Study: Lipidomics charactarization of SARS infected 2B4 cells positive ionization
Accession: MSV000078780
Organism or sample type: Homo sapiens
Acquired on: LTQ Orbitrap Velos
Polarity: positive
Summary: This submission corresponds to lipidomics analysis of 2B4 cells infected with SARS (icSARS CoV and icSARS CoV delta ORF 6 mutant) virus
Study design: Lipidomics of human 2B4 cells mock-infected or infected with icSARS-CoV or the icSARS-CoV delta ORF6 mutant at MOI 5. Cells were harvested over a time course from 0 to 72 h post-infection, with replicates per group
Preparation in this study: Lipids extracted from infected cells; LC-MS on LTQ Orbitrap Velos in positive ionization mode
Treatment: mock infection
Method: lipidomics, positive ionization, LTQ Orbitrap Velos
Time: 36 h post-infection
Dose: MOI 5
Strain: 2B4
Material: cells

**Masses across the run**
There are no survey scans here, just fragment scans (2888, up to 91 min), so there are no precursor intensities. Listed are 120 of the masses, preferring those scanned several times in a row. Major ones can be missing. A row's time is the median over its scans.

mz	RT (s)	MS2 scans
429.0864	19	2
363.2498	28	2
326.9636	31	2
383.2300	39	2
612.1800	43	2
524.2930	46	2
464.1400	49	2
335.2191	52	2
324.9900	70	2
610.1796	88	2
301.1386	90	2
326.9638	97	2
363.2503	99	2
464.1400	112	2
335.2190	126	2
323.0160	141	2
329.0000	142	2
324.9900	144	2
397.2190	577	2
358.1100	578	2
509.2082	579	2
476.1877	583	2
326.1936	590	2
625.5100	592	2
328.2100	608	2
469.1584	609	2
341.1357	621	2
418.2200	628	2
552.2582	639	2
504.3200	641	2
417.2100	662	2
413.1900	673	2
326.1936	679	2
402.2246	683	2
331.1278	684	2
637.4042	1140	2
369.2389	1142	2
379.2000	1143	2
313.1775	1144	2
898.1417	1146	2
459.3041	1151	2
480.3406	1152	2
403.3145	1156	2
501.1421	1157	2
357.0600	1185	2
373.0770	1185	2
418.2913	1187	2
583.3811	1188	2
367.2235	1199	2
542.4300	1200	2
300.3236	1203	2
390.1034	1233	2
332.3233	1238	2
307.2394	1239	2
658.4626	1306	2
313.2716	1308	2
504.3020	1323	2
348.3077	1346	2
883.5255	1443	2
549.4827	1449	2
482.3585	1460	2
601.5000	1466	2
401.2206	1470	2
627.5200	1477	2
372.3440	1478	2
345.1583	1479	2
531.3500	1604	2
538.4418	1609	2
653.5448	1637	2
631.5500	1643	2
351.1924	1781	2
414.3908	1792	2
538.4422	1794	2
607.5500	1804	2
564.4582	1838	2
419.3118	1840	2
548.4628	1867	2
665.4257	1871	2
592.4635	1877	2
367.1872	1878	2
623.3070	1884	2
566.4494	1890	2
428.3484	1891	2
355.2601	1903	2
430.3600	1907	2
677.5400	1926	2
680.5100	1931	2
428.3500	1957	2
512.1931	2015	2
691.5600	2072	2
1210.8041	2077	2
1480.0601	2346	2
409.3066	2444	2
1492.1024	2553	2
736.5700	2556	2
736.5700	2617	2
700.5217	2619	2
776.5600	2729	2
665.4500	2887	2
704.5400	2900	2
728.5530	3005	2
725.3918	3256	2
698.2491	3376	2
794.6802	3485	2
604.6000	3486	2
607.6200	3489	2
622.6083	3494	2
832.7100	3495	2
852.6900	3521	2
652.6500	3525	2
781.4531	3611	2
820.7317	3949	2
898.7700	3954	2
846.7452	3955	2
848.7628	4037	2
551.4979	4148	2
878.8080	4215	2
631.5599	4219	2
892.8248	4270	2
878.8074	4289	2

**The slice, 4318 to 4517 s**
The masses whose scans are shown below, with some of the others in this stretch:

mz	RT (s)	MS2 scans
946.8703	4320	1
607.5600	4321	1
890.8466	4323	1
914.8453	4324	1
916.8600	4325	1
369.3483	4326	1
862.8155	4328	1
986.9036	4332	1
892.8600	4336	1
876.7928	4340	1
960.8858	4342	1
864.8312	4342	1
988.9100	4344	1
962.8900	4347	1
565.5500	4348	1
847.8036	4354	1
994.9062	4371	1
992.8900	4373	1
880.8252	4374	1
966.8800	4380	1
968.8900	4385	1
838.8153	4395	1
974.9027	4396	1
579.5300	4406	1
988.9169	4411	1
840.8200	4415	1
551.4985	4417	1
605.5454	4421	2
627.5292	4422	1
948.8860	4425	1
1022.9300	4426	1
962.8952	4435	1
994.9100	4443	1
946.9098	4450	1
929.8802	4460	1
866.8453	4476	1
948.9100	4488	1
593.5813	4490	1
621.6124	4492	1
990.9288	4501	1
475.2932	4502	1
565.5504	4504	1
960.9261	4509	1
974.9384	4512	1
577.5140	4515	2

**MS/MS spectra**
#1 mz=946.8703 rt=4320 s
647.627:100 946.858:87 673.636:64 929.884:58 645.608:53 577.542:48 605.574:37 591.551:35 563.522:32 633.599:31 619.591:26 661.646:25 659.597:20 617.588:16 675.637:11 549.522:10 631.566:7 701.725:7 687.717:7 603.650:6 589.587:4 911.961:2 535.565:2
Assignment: Ion formula probably C60H116NO6+.

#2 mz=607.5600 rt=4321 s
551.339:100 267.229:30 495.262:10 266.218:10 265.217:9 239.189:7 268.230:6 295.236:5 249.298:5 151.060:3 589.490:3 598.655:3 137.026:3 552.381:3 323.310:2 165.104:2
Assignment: Composition C39H75O4+; not identified further. A better scan would help confirm this.

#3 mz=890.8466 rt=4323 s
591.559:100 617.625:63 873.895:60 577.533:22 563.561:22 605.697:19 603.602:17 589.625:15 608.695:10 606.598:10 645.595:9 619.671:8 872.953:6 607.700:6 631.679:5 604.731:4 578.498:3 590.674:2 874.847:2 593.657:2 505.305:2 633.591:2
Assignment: Ion formula probably C57H112NO5+.

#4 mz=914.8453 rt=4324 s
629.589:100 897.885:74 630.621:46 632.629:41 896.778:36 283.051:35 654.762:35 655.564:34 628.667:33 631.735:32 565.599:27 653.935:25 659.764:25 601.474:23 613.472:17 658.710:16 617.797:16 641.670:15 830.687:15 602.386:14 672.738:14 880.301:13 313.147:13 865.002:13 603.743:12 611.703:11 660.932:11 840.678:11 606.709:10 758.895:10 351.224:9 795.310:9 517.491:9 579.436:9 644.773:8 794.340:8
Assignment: Ion formula probably C59H112NO5+.

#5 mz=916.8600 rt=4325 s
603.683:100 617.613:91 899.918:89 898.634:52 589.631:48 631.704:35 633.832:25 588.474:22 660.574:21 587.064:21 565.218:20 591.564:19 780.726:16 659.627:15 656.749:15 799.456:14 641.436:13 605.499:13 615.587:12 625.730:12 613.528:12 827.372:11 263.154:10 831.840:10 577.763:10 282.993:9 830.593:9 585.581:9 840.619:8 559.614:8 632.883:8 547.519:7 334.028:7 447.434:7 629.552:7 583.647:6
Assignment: Ion formula probably C59H114NO5+. A better scan would help confirm this.

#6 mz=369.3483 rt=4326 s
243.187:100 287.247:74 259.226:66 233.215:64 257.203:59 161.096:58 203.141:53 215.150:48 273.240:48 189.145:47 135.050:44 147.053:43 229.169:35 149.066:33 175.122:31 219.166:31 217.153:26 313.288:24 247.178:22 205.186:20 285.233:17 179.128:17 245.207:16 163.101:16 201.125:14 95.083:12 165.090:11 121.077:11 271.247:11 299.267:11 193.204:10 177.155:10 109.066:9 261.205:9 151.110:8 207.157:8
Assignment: Composition C27H45+; not identified further. A better scan would help confirm this. Much of the strong signal is not assigned to this ion.

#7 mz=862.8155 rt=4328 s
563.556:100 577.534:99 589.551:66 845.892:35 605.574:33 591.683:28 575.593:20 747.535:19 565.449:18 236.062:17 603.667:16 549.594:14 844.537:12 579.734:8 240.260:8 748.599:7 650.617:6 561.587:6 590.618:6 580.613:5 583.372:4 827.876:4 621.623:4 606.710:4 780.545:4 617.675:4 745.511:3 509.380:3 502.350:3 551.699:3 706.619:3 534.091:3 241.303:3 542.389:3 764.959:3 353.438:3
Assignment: Ion formula probably C55H108NO5+.

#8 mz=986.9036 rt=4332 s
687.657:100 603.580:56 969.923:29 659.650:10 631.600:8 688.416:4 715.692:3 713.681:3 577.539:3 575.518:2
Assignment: Composition C63H120NO6+; not identified further. A better scan would help confirm this.

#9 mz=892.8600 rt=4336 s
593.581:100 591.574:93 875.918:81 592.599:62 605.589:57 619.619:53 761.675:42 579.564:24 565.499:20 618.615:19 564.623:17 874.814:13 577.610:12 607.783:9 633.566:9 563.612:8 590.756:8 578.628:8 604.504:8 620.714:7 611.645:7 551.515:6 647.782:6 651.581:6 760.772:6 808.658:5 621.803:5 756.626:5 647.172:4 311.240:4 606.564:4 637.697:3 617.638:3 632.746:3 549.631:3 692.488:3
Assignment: Ion formula probably C57H114NO5+.

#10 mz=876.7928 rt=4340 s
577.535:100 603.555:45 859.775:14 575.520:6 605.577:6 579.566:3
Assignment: Ion formula probably C55H106NO6+. A better scan would help confirm this.

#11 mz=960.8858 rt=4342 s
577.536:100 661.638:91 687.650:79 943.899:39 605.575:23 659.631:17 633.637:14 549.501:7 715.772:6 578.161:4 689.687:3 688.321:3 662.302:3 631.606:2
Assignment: Ion formula probably C61H118NO6+.

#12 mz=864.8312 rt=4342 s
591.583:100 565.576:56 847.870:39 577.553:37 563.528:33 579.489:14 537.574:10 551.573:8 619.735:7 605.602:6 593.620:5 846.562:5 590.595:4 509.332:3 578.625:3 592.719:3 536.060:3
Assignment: Ion formula probably C55H110NO5+.

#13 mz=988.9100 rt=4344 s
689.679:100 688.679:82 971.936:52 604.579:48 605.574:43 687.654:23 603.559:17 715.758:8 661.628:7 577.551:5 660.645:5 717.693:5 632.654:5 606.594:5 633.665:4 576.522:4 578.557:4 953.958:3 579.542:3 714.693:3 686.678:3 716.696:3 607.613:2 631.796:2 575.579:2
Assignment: Ion formula probably C63H120NO6+. What was isolated is the M+2 isotope of that ion.

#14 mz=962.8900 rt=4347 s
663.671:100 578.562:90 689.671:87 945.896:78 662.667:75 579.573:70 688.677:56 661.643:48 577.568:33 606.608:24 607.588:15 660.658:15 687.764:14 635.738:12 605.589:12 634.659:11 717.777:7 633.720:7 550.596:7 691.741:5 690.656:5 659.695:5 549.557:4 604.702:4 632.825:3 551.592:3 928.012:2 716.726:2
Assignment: Ion formula probably C61H118NO6+. What was isolated is the M+2 isotope of that ion.

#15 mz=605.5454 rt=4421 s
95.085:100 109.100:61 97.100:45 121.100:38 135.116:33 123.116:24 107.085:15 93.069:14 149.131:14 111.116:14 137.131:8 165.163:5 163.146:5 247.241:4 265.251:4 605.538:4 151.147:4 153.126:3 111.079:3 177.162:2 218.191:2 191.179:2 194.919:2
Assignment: Composition C39H73O4+; not identified further.
Peaks: 265.251 C18H33O+; 247.241 C18H31+; 165.163 C12H21+; 163.146 C12H19+; 149.131 C11H17+; 137.131 C10H17+; 135.116 C10H15+; 123.116 C9H15+; 121.100 C9H13+; 111.116 C8H15+; 109.100 C8H13+; 107.085 C8H11+; 97.100 C7H13+; 95.085 C7H11+; 93.069 C7H9+

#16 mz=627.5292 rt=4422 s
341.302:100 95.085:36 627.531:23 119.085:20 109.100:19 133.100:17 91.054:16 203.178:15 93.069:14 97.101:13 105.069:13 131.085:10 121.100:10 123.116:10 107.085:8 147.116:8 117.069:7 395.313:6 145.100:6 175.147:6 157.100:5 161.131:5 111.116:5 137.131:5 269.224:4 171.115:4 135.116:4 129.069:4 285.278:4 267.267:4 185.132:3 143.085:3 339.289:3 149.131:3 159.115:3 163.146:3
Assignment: C41H71O4+; most likely C41H72O5 as [M+H-H2O]+. No structure assigned. Likely class: Glycerolipids.
Peaks: 627.531 C41H71O4+ precursor; 395.313 C24H43O4+; 341.302 C21H41O3+; 269.224 C20H29+; 203.178 C15H23+; 175.147 C13H19+; 171.115 C13H15+; 161.131 C12H17+; 157.100 C12H13+; 147.116 C11H15+; 145.100 C11H13+; 137.131 C10H17+; 135.116 C10H15+; 133.100 C10H13+; 131.085 C10H11+; 129.069 C10H9+; 123.116 C9H15+; 121.100 C9H13+; 119.085 C9H11+; 117.069 C9H9+; 111.116 C8H15+; 109.100 C8H13+; 107.085 C8H11+; 105.069 C8H9+; 97.101 C7H13+; 95.085 C7H11+; 93.069 C7H9+; 91.054 C7H7+

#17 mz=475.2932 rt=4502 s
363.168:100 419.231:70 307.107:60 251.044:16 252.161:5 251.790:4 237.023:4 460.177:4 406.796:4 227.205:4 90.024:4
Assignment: C28H44O4P+; most likely C28H43O4P as [M+H]+. No structure assigned.
Candidates for C28H43O4P [M+H]+, with the chance of each: bis(2,4-ditert-butylphenyl) hydrogen phosphate, CC(C)(C)c1ccc(OP(=O)(O)Oc2ccc(C(C)(C)C)cc2C(C)(C)C)c(C(C)(C)C)c1, p=0.35; not listed, p=0.65
Peaks: 419.231 C24H36O4P+ loss of C4H8; 363.168 C20H28O4P+ loss of C8H16; 307.107 C16H20O4P+ loss of C12H24

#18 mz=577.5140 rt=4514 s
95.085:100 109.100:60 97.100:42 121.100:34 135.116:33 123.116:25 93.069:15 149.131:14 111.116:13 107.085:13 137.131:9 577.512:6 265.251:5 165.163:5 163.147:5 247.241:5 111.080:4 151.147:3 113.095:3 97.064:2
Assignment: Composition C37H69O4+; not identified further. Likely class: Glycerolipids.
Peaks: 577.512 C37H69O4+ precursor; 265.251 C18H33O+; 247.241 C18H31+; 165.163 C12H21+; 163.147 C12H19+; 149.131 C11H17+; 137.131 C10H17+; 135.116 C10H15+; 123.116 C9H15+; 121.100 C9H13+; 111.116 C8H15+; 109.100 C8H13+; 107.085 C8H11+; 97.100 C7H13+; 95.085 C7H11+; 93.069 C7H9+

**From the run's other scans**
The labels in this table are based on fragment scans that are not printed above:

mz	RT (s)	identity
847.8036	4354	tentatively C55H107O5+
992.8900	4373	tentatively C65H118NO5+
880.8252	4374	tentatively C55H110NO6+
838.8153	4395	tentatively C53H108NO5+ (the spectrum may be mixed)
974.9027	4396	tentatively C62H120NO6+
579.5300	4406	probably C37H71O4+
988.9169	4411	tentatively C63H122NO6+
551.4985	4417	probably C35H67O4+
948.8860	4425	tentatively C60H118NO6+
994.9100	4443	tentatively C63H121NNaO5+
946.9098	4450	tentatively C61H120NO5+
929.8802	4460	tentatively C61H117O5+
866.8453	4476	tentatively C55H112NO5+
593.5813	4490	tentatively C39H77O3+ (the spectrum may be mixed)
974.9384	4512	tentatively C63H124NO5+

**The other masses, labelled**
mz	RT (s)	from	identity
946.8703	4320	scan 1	tentatively C60H116NO6+
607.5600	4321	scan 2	probably C39H75O4+
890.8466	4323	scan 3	tentatively C57H112NO5+
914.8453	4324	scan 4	tentatively C59H112NO5+
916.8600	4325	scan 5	tentatively C59H114NO5+
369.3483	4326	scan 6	probably C27H45+ (the spectrum may be mixed)
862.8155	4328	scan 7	tentatively C55H108NO5+
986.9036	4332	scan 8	probably C63H120NO6+
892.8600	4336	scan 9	tentatively C57H114NO5+
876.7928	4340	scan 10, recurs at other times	tentatively C55H106NO6+ (perhaps background, or a peak's tail)
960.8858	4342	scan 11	tentatively C61H118NO6+
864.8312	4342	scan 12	tentatively C55H110NO5+
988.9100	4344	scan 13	perhaps an isotope peak of C63H120NO6+
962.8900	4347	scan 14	perhaps an isotope peak of C61H118NO6+
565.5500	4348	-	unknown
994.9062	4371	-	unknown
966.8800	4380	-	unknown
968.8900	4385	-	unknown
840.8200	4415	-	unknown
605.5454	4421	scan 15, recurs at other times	C39H73O4+ (perhaps background, or a peak's tail)
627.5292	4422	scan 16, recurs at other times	probably C41H72O5 [M+H-H2O]+ (perhaps background, or a peak's tail)
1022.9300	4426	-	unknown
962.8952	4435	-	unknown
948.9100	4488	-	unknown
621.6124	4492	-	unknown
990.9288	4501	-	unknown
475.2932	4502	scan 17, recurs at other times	probably C28H43O4P [M+H]+ (perhaps background, or a peak's tail)
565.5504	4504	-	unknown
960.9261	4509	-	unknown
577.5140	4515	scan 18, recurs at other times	C37H69O4+ (perhaps background, or a peak's tail)